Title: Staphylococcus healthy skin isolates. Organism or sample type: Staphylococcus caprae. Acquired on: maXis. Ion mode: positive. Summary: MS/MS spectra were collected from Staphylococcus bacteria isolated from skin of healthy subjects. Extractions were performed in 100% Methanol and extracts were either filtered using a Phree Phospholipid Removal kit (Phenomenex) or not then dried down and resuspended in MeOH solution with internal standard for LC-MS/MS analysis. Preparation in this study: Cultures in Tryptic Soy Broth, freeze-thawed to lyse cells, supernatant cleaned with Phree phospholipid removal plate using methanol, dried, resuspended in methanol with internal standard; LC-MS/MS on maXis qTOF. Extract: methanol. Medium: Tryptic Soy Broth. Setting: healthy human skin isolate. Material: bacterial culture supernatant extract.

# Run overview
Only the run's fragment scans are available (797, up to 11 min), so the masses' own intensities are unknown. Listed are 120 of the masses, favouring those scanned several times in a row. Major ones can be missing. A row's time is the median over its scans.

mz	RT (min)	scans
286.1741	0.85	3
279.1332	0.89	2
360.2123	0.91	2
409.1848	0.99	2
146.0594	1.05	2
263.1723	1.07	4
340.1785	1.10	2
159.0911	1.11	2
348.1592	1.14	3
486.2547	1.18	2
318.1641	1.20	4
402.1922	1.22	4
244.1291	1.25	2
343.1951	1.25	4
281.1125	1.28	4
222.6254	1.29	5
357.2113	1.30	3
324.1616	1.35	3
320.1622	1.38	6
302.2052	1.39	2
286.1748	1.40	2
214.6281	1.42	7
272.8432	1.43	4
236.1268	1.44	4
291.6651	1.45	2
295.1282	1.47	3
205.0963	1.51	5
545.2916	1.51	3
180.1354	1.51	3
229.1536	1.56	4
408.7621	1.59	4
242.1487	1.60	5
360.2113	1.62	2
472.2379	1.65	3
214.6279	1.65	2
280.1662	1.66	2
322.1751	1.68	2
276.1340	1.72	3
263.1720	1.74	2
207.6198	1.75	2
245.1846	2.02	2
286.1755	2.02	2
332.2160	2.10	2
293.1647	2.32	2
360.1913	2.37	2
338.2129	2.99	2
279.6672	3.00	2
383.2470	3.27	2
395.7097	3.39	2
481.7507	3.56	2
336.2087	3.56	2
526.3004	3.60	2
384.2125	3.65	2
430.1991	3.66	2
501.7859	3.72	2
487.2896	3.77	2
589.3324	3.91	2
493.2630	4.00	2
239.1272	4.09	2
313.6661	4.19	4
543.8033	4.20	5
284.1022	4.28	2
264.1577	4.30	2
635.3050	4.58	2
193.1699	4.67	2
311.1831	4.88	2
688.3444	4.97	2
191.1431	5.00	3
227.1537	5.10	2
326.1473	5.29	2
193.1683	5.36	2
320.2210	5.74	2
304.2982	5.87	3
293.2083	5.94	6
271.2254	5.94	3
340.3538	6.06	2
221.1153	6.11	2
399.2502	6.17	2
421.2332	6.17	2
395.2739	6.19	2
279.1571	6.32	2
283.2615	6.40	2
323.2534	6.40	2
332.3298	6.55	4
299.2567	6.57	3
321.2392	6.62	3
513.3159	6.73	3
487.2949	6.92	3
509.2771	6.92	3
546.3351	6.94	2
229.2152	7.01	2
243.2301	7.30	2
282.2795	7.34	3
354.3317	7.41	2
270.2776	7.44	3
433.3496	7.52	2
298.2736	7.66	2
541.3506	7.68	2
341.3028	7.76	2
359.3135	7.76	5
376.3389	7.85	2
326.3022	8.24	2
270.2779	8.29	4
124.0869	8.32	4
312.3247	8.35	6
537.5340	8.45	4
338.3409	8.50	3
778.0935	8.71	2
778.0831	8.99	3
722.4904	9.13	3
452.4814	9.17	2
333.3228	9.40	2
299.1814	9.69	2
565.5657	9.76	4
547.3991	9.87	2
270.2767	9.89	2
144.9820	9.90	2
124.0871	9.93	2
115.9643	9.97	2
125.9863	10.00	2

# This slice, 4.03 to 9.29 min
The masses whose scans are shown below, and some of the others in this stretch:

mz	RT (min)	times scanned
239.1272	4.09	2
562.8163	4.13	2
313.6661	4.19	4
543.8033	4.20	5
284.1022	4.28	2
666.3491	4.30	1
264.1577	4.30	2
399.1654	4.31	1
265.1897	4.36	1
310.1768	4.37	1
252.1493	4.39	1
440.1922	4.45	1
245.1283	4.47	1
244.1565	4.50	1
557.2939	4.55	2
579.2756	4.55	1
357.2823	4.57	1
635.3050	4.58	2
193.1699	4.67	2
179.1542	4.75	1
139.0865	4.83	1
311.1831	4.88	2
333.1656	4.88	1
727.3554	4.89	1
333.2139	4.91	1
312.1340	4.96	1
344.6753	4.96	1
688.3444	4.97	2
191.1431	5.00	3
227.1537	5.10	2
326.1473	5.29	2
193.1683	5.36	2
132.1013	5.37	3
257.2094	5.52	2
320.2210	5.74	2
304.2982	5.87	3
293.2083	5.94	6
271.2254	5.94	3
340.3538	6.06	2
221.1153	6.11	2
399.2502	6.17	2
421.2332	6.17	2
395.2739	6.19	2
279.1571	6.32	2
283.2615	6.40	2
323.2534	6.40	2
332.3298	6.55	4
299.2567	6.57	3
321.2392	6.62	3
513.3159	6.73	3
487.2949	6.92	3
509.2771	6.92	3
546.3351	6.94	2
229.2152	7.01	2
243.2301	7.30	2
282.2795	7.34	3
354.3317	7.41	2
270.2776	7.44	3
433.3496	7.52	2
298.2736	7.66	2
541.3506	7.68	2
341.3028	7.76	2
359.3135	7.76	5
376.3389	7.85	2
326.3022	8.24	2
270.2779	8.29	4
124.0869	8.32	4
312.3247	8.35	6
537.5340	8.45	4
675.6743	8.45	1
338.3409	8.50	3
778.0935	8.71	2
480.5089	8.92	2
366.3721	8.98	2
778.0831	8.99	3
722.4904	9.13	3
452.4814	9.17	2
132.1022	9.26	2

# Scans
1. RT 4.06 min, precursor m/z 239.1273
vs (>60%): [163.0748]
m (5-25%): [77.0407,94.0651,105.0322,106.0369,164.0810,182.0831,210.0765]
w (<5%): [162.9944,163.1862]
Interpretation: C13H19O4+; most likely C13H18O4 as [M+H]+. No structure assigned. Likely class: Benzene and substituted derivatives.
Annotated peaks: 163.0748 C10H11O2+ (C3H8O2 lost); 105.0322 C7H5O+ (C6H14O3 lost)

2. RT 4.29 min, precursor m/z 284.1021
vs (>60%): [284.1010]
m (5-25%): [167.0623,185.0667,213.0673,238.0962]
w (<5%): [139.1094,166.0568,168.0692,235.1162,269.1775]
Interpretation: Tentative composition C15H14N3O3+. This scan alone may not settle the call.

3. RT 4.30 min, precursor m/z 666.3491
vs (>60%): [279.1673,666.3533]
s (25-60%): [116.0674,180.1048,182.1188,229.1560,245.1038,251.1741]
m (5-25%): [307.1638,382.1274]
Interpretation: Level 4: C37H41F2N9O | [M+H]+.
Annotated peaks: 666.3533 C37H42F2N9O+ precursor; 182.1188 C5H14F2N5+; 180.1048 C5H12F2N5+

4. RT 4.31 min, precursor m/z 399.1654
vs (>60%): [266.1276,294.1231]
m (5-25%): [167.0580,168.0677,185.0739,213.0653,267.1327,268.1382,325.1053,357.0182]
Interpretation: C20H23N4O5+; most likely C20H22N4O5 as [M+H]+. No structure assigned. This scan alone may not settle the call.
Annotated peaks: 294.1231 C17H16N3O2+ (C3H7NO3 lost); 266.1276 C16H16N3O+ (C4H7NO4 lost); 213.0653 C12H9N2O2+ (C8H14N2O3 lost)
Candidates for C20H22N4O5 [M+H]+, with the chance of each: CC(C)C(NC(=O)c1cc2c(cn1)[nH]c1ccccc12)C(=O)NC(CO)C(=O)O (in silico) 0.18; not listed 0.82

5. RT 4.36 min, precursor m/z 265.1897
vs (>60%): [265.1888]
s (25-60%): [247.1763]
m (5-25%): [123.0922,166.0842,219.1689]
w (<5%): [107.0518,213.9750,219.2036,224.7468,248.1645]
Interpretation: Tentative composition C15H25N2O2+.

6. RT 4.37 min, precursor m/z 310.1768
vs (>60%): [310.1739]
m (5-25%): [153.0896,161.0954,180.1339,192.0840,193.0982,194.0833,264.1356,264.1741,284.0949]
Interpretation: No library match. Formula candidates: C12H28N3O4S+ 0.16. Precursor loses CH2O2 to 264.1741, C2H6O to 264.1356.

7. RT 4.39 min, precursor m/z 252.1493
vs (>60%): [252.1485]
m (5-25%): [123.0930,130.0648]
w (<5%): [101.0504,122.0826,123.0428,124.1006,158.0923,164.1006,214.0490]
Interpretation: Tentative composition C16H18N3+.
Annotated peaks: 252.1485 C16H18N3+ precursor; 130.0648 C9H8N+ (C7H10N2 lost); 123.0930 C7H11N2+ (C9H7N lost)
Candidates for C16H17N3 [M+H]+, with the chance of each: N-(1H-indol-3-ylmethyl)-2,6-dimethylpyridin-3-amine, Cc1ccc(NCc2c[nH]c3ccccc23)c(C)n1 0.20; N-(1H-indol-7-ylmethyl)-2,6-dimethylpyridin-3-amine, Cc1ccc(NCc2cccc3cc[nH]c23)c(C)n1 0.05; not listed 0.75

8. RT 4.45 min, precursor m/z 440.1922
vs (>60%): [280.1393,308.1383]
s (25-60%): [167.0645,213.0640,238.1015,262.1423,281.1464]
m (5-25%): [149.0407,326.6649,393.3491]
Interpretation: C22H26N5O5+; most likely C22H25N5O5 as [M+H]+. No structure assigned. This scan alone may not settle the call.
Annotated peaks: 281.1464 C14H21N2O4+ (C8H5N3O lost); 280.1393 C12H18N5O3+ (C10H8O2 lost)
Candidates for C22H25N5O5 [M+H]+, with the chance of each: CC(C)CC(NC(=O)c1cc2c(cn1)[nH]c1ccccc12)C(=O)NC(CC(N)=O)C(=O)O (in silico) 0.13; not listed 0.87

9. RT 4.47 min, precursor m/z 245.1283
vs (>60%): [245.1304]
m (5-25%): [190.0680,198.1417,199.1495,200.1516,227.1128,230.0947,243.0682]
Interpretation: Tentative composition C14H17N2O2+. This scan alone may not settle the call.

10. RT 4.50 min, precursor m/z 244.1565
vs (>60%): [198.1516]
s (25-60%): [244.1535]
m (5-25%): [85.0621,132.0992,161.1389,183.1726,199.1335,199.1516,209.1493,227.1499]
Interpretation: Tentative composition C12H22NO4+. This scan alone may not settle the call.

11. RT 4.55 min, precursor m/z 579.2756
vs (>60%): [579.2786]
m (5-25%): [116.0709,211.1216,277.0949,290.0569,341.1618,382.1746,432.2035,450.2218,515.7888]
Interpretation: Tentative composition C29H40N4NaO7+. Another ion of the same compound would help confirm this.
Annotated peaks: 579.2786 C29H40N4NaO7+ precursor; 116.0709 C5H10NO2+

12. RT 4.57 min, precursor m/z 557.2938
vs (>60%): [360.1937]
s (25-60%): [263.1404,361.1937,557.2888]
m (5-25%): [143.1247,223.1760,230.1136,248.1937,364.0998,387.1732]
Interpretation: C29H41N4O7+; most likely C29H40N4O7 as [M+H]+. No structure assigned. This scan alone may not settle the call.
Annotated peaks: 248.1937 C11H26N3O3+; 230.1136 C9H16N3O4+; 223.1760 C8H23N4O3+

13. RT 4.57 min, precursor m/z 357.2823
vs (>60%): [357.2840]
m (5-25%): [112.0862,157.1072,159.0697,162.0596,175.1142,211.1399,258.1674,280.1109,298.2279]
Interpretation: Tentative composition C18H37N4O3+. This scan alone may not settle the call.

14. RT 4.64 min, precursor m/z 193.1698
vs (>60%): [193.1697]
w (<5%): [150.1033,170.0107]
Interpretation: Tentative composition C12H21N2+. This scan alone may not settle the call.

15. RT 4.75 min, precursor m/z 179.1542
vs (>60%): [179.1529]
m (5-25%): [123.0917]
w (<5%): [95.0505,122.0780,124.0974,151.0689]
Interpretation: C11H19N2+; most likely C11H18N2 as [M+H]+. No structure assigned.

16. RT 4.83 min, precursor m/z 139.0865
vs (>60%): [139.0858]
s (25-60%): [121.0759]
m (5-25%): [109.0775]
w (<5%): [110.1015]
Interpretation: C7H11N2O+; most likely C7H10N2O as [M+H]+. No structure assigned.
Annotated peaks: 139.0858 C7H11N2O+ precursor; 121.0759 C7H9N2+ (H2O lost); 109.0775 C6H9N2+ (CH2O lost)
Candidates for C7H10N2O [M+H]+, with the chance of each: (2-prop-2-enyl-1H-imidazol-5-yl)methanol, C=CCc1ncc(CO)[nH]1 0.15; (5-ethenyl-1-methylimidazol-2-yl)methanol, C=Cc1cnc(CO)n1C 0.05; [2-(methylamino)-3-pyridinyl]methanol, CNc1ncccc1CO 0.05; (5,6-dimethylpyrazin-2-yl)methanol, Cc1ncc(CO)nc1C 0.04; not listed 0.71

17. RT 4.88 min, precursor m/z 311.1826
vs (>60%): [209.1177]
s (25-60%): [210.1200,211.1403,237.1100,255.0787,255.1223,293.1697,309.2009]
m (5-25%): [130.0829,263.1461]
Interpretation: Tentative composition C17H27O5+. This scan alone may not settle the call.

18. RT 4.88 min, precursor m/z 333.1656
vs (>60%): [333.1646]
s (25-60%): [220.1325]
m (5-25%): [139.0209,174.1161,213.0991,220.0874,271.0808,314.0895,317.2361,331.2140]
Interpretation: Tentative composition C17H26NaO5+. Another ion of the same compound would help confirm this.

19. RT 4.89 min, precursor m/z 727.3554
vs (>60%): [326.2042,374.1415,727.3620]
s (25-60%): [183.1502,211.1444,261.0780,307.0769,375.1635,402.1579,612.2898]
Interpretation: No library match. Formula: undetermined.

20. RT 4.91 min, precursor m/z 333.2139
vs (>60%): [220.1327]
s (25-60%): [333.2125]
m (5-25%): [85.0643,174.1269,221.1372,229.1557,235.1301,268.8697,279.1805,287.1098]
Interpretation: The ion is C19H29N2O3+. This scan alone may not settle the call.
Annotated peaks: 235.1301 C14H19O3+ (C5H10N2 lost); 220.1327 C13H18NO2+ (C6H11NO lost); 174.1269 C12H16N+ (C7H13NO3 lost); 85.0643 C5H9O+

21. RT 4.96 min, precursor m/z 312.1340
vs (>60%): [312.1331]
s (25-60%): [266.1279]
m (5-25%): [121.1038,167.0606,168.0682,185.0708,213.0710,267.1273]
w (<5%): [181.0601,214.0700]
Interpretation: C17H18N3O3+; most likely C17H17N3O3 as [M+H]+. No structure assigned.
Annotated peaks: 312.1331 C17H18N3O3+ precursor; 266.1279 C16H16N3O+ (CH2O2 lost); 185.0708 C11H9N2O+ (C6H9NO2 lost); 181.0601 C8H9N2O3+ (C9H9N lost); 167.0606 C11H7N2+ (C6H11NO3 lost)

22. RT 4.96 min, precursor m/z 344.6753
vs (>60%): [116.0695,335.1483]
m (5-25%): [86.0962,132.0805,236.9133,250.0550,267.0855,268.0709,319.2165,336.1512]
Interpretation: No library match. Formula: undetermined. Small ions: 116.0695 C5H10NO2+, 86.0962 C5H12N+.

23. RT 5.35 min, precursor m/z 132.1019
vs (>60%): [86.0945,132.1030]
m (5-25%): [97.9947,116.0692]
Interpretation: C6H14NO2+; most likely C6H13NO2 as [M+H]+. No structure assigned. Likely class: Carboxylic acids and derivatives.
Annotated peaks: 132.1030 C6H14NO2+ precursor; 116.0692 C5H10NO2+ (CH4 lost); 86.0945 C5H12N+ (CH2O2 lost)
Candidates for C6H13NO2 [M+H]+, with the chance of each: Leucine, CC(C)CC(N)C(=O)O 0.34; Isoleucine, CCC(C)C(N)C(=O)O 0.04; not listed 0.62

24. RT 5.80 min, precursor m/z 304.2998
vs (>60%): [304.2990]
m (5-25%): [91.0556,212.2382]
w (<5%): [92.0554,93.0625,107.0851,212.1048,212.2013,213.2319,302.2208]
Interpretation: Benzododecinium, CCCCCCCCCCCC[N+](C)(C)Cc1ccccc1 or a close isomer (C21H38N, [M]+). Likely class: Benzene and substituted derivatives.
Annotated peaks: 304.2990 C21H38N+ precursor; 212.2382 C14H30N+ (C7H8 lost); 107.0851 C8H11+ (C13H27N lost); 91.0556 C7H7+

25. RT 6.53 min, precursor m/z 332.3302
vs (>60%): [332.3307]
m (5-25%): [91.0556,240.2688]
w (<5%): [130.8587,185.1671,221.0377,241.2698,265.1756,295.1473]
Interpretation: Benzyl-dimethyl-tetradecylammonium, CCCCCCCCCCCCCC[N+](C)(C)Cc1ccccc1 or a close isomer (C23H42N, [M]+). Likely class: Benzene and substituted derivatives.
Annotated peaks: 332.3307 C23H42N+ precursor; 240.2688 C16H34N+ (C7H8 lost); 91.0556 C7H7+

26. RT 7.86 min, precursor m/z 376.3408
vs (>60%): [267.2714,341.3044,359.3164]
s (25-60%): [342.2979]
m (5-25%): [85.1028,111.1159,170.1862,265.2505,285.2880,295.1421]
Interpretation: The ion is C21H46NO4+. Likely class: Glycerolipids.
Annotated peaks: 359.3164 C21H43O4+ (NH3 lost); 342.2979 C20H40NO3+; 341.3044 C21H41O3+ (H2O + NH3 lost); 265.2505 C18H33O+; 111.1159 C8H15+; 85.1028 C6H13+

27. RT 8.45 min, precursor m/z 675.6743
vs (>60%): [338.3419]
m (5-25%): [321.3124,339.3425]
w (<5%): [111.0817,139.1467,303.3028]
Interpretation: The ion is C44H87N2O2+.
Annotated peaks: 338.3419 C22H44NO+; 321.3124 C22H41O+

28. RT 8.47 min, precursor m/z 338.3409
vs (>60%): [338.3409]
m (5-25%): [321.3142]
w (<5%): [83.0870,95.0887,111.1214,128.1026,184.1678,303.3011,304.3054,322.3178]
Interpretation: Likely the lipid FA 22:1 amide (C22H43NO, [M+H]+).
Annotated peaks: 338.3409 C22H44NO+ precursor; 321.3142 C22H41O+ (NH3 lost); 303.3011 C22H39+ (H2O + NH3 lost); 184.1678 C11H22NO+ (C11H22 lost); 83.0870 C6H11+

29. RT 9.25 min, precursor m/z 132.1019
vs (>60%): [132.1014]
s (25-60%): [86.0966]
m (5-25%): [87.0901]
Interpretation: C6H14NO2+; most likely C6H13NO2 as [M+H]+. No structure assigned. Likely class: Carboxylic acids and derivatives.
Annotated peaks: 132.1014 C6H14NO2+ precursor; 86.0966 C5H12N+ (CH2O2 lost)
Candidates for C6H13NO2 [M+H]+, with the chance of each: Leucine, CC(C)CC(N)C(=O)O 0.09; Isoleucine, CCC(C)C(N)C(=O)O 0.08; not listed 0.83

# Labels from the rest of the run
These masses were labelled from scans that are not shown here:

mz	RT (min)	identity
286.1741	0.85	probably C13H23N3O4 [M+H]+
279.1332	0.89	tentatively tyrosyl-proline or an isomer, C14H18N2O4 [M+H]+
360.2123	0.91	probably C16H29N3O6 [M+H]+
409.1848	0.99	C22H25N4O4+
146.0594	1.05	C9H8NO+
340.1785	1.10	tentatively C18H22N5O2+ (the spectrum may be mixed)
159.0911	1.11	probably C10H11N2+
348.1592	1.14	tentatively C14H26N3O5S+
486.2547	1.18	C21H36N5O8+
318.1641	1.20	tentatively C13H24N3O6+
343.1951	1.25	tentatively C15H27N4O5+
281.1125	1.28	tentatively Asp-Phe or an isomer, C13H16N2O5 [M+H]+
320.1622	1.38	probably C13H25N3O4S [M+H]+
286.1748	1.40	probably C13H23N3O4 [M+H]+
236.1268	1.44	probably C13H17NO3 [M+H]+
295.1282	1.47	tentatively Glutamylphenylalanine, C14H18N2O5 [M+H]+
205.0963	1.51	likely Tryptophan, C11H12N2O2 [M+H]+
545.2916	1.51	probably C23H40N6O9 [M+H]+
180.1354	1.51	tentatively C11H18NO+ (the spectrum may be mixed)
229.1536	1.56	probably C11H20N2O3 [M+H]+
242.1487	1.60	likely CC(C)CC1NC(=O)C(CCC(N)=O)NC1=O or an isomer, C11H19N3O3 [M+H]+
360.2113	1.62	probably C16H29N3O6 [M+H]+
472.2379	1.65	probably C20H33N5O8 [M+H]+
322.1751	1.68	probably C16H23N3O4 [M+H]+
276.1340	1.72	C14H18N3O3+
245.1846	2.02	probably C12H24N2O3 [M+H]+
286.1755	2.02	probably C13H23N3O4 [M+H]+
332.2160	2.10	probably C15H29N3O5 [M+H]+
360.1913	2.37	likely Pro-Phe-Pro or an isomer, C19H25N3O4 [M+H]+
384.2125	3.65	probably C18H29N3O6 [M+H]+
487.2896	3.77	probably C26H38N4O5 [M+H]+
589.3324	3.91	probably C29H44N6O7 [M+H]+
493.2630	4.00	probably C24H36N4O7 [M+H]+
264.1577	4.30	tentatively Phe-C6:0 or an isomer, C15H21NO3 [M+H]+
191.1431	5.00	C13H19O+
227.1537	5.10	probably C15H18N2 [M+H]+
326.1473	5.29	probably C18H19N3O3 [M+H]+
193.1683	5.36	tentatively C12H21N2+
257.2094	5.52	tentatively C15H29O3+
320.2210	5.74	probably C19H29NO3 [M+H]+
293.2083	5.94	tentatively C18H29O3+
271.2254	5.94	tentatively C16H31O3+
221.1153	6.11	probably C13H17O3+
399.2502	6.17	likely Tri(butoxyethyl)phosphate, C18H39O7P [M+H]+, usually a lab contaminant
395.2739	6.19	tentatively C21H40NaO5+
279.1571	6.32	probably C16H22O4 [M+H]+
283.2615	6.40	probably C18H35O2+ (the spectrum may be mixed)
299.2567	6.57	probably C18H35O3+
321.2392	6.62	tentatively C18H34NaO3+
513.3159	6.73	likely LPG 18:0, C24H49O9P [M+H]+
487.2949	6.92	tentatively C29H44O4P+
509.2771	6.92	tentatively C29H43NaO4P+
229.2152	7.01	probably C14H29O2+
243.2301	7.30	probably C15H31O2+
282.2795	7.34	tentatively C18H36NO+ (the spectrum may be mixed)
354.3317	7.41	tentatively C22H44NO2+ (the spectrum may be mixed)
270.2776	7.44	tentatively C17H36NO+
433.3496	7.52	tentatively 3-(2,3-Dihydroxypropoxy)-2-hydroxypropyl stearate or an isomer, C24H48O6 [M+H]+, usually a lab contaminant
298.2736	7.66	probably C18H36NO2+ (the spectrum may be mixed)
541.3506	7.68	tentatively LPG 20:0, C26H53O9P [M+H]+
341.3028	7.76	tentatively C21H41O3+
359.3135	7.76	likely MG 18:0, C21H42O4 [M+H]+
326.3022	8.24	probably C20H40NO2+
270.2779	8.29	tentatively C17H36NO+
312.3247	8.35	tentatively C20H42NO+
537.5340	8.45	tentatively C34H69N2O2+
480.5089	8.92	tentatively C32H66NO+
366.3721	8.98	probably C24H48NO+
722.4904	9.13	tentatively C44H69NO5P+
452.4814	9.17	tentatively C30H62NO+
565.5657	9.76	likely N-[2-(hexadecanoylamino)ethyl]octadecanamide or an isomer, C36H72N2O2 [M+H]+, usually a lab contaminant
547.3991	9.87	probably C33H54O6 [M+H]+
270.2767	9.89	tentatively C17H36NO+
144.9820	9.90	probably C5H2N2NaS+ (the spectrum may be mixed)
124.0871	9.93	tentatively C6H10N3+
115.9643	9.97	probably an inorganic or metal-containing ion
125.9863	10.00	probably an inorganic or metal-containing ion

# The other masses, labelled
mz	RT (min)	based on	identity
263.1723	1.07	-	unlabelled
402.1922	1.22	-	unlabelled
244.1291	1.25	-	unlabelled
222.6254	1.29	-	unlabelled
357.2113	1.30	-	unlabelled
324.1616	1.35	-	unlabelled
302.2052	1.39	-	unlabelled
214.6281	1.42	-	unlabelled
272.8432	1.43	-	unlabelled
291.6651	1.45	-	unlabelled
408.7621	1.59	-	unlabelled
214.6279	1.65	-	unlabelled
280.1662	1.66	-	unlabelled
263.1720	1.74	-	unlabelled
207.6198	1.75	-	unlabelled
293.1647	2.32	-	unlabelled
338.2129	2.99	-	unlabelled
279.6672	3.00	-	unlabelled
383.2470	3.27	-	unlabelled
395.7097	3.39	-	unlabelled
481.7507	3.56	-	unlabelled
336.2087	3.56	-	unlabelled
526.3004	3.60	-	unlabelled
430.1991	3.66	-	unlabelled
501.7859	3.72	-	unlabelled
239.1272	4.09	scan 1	probably C13H18O4 [M+H]+
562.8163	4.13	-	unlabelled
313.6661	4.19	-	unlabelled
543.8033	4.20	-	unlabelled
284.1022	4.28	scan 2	tentatively C15H14N3O3+
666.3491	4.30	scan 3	probably C37H41F2N9O [M+H]+
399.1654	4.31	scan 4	probably C20H22N4O5 [M+H]+
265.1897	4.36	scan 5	tentatively C15H25N2O2+
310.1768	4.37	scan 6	unlabelled
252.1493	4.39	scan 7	tentatively C16H18N3+
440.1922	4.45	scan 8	probably C22H25N5O5 [M+H]+
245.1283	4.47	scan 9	tentatively C14H17N2O2+
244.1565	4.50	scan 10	tentatively C12H22NO4+
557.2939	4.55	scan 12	probably C29H40N4O7 [M+H]+
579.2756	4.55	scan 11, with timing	probably [M+Na]+ of the molecule that gives 557.2939 (C29H40N4O7)
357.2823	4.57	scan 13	tentatively C18H37N4O3+
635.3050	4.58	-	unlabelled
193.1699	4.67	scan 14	tentatively C12H21N2+
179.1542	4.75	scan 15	probably C11H18N2 [M+H]+
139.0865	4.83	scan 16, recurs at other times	probably C7H10N2O [M+H]+ (perhaps background, or a peak's tail)
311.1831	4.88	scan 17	tentatively C17H27O5+
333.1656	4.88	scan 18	tentatively C17H26NaO5+
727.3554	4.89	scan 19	unlabelled
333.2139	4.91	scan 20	probably C19H29N2O3+
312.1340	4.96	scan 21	probably C17H17N3O3 [M+H]+
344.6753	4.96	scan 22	unlabelled
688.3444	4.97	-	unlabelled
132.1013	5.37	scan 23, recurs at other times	probably C6H13NO2 [M+H]+ (perhaps background, or a peak's tail)
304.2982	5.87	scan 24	Benzododecinium or an isomer, C21H38N [M]+, usually a lab contaminant
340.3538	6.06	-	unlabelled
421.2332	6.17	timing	probably [M+Na]+ of the molecule that gives 399.2502 (likely Tri(butoxyethyl)phosphate), usually a lab contaminant
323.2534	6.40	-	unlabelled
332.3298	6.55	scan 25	Benzyl-dimethyl-tetradecylammonium or an isomer, C23H42N [M]+, usually a lab contaminant
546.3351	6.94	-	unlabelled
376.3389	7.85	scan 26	C21H46NO4+
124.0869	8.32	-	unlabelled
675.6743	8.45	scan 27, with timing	probably [2M+H]+ of the molecule that gives 338.3409 (likely FA 22:1 amide), usually a lab contaminant
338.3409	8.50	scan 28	likely FA 22:1 amide, C22H43NO [M+H]+, usually a lab contaminant
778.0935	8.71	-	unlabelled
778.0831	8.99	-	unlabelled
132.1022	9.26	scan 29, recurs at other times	probably C6H13NO2 [M+H]+ (perhaps background, or a peak's tail)
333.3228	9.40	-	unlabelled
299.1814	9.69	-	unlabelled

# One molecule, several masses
- At 4.55 min, 2 masses probably come from one molecule, C29H40N4O7: 557.2939 [M+H]+ and 579.2756 [M+Na]+.
- At 6.17 min, 2 masses probably come from one molecule, likely Tri(butoxyethyl)phosphate (C18H39O7P), usually a lab contaminant: 399.2502 [M+H]+ and 421.2332 [M+Na]+.
- At 8.50 min, 2 masses probably come from one molecule, likely FA 22:1 amide (C22H43NO), usually a lab contaminant: 338.3409 [M+H]+ and 675.6743 [2M+H]+.